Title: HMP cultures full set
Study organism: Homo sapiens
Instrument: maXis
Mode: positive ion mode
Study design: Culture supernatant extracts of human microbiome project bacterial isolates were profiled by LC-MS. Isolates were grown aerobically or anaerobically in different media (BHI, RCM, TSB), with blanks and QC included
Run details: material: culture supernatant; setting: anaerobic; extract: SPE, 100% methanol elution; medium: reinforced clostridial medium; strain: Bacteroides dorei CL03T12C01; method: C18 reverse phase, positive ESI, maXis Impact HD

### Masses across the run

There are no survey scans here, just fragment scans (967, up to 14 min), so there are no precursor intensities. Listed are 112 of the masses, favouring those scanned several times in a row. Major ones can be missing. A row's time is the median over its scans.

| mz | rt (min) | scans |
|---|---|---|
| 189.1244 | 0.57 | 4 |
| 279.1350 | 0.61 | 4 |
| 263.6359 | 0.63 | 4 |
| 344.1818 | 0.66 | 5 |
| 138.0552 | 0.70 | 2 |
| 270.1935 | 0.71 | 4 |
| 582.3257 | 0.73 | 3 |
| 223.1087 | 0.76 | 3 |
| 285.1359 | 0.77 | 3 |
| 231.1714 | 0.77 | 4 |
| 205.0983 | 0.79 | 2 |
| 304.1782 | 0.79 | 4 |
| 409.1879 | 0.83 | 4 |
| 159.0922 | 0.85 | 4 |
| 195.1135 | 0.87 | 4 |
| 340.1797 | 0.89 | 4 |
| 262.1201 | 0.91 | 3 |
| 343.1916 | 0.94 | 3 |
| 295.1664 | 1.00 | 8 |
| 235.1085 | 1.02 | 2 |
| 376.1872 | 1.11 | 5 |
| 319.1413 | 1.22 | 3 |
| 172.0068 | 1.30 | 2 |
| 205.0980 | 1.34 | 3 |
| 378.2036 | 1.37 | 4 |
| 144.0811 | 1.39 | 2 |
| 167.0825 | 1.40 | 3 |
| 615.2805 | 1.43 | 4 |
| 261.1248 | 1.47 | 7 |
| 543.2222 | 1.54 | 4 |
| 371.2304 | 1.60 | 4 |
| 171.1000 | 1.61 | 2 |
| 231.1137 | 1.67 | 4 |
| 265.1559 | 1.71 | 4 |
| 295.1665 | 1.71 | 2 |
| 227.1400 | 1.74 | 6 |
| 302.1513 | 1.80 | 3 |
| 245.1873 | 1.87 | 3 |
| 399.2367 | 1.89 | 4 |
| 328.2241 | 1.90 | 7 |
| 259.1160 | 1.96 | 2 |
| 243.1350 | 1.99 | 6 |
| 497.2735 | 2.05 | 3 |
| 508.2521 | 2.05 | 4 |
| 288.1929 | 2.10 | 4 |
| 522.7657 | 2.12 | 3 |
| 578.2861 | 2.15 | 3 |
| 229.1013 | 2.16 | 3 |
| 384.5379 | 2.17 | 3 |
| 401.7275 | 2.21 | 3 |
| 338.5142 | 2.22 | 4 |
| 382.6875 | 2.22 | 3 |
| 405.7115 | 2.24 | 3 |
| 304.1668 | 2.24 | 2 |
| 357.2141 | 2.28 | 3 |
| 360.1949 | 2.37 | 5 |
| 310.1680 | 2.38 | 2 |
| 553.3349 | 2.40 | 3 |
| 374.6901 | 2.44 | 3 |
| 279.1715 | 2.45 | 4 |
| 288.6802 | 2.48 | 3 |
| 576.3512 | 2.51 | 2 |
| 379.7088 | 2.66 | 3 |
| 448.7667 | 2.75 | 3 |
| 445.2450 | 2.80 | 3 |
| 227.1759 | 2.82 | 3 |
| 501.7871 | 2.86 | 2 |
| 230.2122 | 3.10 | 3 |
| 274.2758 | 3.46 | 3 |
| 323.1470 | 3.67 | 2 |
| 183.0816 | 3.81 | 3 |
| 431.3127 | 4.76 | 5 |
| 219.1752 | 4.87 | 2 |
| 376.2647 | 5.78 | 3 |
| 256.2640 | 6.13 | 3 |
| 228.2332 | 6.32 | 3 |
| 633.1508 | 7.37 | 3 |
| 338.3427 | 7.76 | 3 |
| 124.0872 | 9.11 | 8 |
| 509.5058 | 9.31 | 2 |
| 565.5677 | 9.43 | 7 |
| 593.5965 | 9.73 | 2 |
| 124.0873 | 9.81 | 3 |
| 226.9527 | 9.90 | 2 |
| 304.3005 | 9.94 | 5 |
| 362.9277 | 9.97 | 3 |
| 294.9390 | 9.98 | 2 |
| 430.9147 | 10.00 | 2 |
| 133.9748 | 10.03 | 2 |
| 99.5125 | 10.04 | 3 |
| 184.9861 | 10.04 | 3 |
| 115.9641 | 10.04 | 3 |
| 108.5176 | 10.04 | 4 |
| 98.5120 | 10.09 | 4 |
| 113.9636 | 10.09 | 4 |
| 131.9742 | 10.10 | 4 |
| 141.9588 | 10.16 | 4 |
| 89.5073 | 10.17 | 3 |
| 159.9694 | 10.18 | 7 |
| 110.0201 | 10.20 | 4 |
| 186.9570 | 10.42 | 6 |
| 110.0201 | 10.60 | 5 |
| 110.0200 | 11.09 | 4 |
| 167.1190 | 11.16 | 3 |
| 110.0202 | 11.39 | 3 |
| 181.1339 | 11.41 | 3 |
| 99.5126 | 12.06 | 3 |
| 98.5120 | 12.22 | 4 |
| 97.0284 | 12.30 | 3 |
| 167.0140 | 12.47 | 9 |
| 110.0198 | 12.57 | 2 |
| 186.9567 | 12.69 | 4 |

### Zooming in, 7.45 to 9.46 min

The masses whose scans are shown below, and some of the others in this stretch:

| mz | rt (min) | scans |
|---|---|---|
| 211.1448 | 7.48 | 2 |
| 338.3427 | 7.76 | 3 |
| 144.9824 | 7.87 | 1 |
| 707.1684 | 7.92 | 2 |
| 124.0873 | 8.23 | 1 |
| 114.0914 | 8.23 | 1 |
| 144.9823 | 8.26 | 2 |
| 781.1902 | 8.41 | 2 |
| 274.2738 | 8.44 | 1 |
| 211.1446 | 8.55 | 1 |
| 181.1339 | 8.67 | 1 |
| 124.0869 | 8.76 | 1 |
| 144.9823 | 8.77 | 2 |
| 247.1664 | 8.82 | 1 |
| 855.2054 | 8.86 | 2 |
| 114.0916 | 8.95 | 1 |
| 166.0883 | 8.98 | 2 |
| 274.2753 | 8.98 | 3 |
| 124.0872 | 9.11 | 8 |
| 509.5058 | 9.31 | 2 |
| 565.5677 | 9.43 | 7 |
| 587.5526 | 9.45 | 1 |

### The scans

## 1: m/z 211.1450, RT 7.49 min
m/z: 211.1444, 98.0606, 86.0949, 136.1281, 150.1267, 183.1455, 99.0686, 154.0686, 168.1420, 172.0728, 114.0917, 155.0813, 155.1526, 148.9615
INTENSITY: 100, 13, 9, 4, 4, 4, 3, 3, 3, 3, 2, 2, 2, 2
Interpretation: Likely formula C11H18N2O2 ([M+H]+, ion C11H19N2O2+).

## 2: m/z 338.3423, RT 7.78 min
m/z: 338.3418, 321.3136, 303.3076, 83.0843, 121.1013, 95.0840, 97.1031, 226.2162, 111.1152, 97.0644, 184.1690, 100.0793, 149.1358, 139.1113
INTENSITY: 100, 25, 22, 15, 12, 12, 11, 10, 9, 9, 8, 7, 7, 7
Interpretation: Likely formula C22H43NO ([M+H]+, ion C22H44NO+).

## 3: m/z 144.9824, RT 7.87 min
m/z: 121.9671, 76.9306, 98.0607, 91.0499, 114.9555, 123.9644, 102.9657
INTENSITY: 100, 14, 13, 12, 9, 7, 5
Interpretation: Ion formula probably C5H2N2NaS+. This scan alone may not settle the call. Some main peaks are unassigned, so the spectrum may be mixed.

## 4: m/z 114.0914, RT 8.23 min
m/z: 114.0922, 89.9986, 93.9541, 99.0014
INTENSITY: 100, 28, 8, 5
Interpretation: Composition C6H12NO+; not identified further.

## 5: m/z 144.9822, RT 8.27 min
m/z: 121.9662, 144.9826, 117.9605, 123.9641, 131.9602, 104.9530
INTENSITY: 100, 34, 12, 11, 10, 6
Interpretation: Ion formula probably C2H7ClO3P+. This scan alone may not settle the call. Some main peaks are unassigned, so the spectrum may be mixed.

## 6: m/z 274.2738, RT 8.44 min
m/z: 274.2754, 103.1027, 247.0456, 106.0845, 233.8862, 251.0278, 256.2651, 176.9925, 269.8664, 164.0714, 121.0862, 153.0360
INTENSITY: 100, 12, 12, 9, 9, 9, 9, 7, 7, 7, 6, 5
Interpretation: Mass differences fit H2O to 256.2651. Composition C16H36NO2+; not identified further.

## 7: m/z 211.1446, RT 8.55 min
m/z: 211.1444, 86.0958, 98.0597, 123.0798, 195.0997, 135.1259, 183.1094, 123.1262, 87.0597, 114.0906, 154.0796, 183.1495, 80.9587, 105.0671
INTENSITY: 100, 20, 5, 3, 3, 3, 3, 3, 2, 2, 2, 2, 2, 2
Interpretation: Mass differences fit CO to 183.1495. Likely formula C11H18N2O2 ([M+H]+, ion C11H19N2O2+).
Chance of each structure for C11H18N2O2 [M+H]+: Cyclo(proline-leucine), CC(C)CC1NC(=O)C2CCCN2C1=O, p=7%; CCCCC1NC(=O)C2CCCN2C1=O, p=7%; something else, p=86%

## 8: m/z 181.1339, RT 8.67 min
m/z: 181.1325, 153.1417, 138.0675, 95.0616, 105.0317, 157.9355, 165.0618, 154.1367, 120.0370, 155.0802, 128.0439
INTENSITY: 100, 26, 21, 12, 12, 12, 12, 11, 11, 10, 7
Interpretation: Composition C10H17N2O+; not identified further. This scan alone may not settle the call.

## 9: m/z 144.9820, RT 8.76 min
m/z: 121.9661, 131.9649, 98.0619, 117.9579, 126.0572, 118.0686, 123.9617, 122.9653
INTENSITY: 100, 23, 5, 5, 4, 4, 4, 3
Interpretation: Reads as inorganic or metal-containing ion.

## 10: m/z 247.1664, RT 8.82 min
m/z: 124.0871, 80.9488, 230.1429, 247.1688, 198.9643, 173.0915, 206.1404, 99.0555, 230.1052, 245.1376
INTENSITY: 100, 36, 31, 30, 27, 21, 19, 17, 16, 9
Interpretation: Ion formula probably C12H19N6+. This scan alone may not settle the call.

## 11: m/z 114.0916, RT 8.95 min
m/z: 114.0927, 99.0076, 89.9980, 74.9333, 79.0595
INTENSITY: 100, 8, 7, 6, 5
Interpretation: Composition C6H12NO+; not identified further.

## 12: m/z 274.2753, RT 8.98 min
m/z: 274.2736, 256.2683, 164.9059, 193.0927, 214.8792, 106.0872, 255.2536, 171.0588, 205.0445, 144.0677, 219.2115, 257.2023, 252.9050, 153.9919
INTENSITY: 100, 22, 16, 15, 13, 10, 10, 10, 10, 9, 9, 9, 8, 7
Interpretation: Ion formula probably C16H36NO2+. This scan alone may not settle the call.

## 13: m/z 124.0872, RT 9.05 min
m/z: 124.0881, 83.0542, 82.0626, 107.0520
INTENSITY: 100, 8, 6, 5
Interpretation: Ion formula probably C6H10N3+.

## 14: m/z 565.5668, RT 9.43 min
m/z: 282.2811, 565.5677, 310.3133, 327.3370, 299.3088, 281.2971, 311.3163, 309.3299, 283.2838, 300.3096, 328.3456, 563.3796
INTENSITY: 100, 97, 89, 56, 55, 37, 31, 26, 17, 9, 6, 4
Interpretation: [M+H]+ of C36H72N2O2; probably N-[2-(hexadecanoylamino)ethyl]octadecanamide, CCCCCCCCCCCCCCCCCC(=O)NCCNC(=O)CCCCCCCCCCCCCCC or a near isomer.

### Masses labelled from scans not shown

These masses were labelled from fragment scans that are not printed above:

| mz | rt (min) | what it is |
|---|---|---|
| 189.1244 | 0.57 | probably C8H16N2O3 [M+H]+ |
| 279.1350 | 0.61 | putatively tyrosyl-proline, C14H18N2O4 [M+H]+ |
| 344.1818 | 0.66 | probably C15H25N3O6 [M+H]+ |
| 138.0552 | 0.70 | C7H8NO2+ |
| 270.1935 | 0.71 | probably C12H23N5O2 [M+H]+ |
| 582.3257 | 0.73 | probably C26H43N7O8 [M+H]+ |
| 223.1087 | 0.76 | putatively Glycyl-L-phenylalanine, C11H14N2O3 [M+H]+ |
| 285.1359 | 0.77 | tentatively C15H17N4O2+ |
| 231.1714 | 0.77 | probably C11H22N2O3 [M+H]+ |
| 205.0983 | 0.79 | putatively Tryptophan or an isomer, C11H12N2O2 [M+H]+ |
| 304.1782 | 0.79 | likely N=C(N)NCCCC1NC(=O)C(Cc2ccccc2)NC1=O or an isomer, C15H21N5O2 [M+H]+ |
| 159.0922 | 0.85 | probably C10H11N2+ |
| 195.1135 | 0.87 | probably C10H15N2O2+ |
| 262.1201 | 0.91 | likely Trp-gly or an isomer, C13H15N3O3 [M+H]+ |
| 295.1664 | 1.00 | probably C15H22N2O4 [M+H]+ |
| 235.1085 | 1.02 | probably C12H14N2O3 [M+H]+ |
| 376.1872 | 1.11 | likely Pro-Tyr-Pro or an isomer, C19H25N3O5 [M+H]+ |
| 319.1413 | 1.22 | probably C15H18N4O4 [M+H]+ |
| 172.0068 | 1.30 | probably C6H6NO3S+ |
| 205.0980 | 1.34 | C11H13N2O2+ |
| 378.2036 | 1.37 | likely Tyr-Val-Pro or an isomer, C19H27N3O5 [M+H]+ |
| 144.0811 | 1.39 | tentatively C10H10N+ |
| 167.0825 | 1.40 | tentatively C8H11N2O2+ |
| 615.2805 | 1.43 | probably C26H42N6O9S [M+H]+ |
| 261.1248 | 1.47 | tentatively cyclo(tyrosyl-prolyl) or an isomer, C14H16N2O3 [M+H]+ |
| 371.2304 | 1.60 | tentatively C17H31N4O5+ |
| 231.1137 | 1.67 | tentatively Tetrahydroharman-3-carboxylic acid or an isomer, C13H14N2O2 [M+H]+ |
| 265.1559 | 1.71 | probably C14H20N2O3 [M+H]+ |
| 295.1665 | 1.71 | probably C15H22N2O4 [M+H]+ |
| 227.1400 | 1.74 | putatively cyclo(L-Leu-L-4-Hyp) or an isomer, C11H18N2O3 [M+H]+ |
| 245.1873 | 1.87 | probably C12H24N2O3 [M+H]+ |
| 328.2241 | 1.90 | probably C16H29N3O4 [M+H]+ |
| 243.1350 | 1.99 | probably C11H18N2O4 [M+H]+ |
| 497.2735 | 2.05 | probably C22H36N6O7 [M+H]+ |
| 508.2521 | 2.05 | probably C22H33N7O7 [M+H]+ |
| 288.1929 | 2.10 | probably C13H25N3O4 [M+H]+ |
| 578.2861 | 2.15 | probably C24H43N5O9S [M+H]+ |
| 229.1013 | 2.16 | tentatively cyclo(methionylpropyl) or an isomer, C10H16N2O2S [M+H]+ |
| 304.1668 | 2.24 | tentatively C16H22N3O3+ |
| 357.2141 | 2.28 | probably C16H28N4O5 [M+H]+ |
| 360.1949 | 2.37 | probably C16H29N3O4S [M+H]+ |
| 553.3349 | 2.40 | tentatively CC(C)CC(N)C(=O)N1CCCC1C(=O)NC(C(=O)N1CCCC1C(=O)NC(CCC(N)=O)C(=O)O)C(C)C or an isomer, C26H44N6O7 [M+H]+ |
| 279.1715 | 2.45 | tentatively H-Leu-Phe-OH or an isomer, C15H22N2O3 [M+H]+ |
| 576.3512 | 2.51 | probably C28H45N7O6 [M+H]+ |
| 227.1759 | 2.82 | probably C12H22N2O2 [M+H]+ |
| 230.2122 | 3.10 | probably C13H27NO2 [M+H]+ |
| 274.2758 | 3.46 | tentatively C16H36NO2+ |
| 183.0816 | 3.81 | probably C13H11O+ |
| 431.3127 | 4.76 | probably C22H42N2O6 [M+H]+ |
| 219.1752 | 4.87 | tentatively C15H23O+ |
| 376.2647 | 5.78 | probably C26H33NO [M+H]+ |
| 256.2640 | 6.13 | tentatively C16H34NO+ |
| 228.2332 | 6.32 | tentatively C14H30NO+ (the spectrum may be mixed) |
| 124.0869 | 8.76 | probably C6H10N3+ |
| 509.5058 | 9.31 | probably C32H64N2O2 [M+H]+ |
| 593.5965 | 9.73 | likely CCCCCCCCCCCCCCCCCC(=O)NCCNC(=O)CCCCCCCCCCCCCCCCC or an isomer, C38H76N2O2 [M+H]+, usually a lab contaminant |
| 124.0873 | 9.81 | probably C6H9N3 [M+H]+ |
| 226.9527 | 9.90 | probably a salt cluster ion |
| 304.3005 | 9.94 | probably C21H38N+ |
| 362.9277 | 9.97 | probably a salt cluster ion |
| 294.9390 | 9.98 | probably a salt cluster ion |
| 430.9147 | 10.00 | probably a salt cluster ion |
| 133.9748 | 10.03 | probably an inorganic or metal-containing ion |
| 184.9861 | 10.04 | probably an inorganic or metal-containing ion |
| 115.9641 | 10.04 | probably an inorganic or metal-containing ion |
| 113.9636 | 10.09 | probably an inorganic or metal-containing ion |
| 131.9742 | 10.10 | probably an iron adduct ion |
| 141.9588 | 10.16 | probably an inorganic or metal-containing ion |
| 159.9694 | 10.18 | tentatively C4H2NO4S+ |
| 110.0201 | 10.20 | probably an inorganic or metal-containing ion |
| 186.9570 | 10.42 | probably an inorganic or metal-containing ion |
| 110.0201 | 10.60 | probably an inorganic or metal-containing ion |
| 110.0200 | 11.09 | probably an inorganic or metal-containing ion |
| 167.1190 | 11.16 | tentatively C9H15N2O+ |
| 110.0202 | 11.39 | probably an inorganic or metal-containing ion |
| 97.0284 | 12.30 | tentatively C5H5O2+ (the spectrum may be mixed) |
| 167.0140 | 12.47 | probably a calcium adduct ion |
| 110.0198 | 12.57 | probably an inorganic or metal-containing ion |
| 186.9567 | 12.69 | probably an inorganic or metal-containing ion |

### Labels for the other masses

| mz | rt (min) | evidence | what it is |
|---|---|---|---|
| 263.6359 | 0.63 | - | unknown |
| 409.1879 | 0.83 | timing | probably [2M+H]+ of the molecule that gives 205.0983 (putatively Tryptophan or an isomer) |
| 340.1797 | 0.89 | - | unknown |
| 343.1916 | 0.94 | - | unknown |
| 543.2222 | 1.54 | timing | probably [2M+Na]+ of the molecule that gives 261.1248 (tentatively cyclo(tyrosyl-prolyl) or an isomer) |
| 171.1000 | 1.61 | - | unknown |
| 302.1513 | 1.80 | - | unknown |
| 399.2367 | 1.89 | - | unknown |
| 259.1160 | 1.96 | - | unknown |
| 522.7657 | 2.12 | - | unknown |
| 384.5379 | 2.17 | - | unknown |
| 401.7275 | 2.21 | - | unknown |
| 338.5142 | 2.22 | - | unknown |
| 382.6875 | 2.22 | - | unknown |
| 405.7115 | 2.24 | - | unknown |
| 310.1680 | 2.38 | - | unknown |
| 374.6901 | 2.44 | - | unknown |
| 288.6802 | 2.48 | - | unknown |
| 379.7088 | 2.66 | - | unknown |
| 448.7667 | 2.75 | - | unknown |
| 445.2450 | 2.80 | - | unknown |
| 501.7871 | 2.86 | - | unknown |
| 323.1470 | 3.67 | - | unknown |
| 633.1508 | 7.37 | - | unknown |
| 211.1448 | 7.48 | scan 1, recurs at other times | probably C11H18N2O2 [M+H]+ (perhaps background, or a peak's tail) |
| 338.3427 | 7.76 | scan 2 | probably C22H43NO [M+H]+ |
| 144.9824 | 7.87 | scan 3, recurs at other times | tentatively C5H2N2NaS+ (the spectrum may be mixed) (perhaps background, or a peak's tail) |
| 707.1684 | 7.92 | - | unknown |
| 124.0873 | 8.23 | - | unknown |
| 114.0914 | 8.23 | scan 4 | probably C6H12NO+ |
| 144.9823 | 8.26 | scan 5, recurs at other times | tentatively C2H7ClO3P+ (the spectrum may be mixed) (perhaps background, or a peak's tail) |
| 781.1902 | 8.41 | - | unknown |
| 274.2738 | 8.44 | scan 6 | probably C16H36NO2+ |
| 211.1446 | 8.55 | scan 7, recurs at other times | probably C11H18N2O2 [M+H]+ (perhaps background, or a peak's tail) |
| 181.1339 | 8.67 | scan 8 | probably C10H17N2O+ |
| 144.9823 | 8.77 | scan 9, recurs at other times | probably an inorganic or metal-containing ion (perhaps background, or a peak's tail) |
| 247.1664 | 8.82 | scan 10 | tentatively C12H19N6+ |
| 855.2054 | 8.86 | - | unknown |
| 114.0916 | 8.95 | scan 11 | probably C6H12NO+ |
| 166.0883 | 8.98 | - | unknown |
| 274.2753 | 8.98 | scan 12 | tentatively C16H36NO2+ |
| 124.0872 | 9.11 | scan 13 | tentatively C6H10N3+ |
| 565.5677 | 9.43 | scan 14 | likely N-[2-(hexadecanoylamino)ethyl]octadecanamide or an isomer, C36H72N2O2 [M+H]+, usually a lab contaminant |
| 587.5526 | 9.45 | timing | probably [M+Na]+ of the molecule that gives 565.5677 (likely N-[2-(hexadecanoylamino)ethyl]octadecanamide or an isomer), usually a lab contaminant |
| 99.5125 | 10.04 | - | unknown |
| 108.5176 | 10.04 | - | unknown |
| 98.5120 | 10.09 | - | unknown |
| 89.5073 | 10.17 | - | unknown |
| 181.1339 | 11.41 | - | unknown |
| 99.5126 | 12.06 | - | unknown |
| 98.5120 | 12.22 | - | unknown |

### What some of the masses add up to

- At 0.79 min, 2 masses probably come from one molecule, putatively Tryptophan or an isomer (C11H12N2O2): 205.0983 [M+H]+ and 409.1879 [2M+H]+.
- At 1.47 min, 2 masses probably come from one molecule, tentatively cyclo(tyrosyl-prolyl) or an isomer (C14H16N2O3): 261.1248 [M+H]+ and 543.2222 [2M+Na]+.
- At 9.43 min, 2 masses probably come from one molecule, likely N-[2-(hexadecanoylamino)ethyl]octadecanamide or an isomer (C36H72N2O2), usually a lab contaminant: 565.5677 [M+H]+ and 587.5526 [M+Na]+.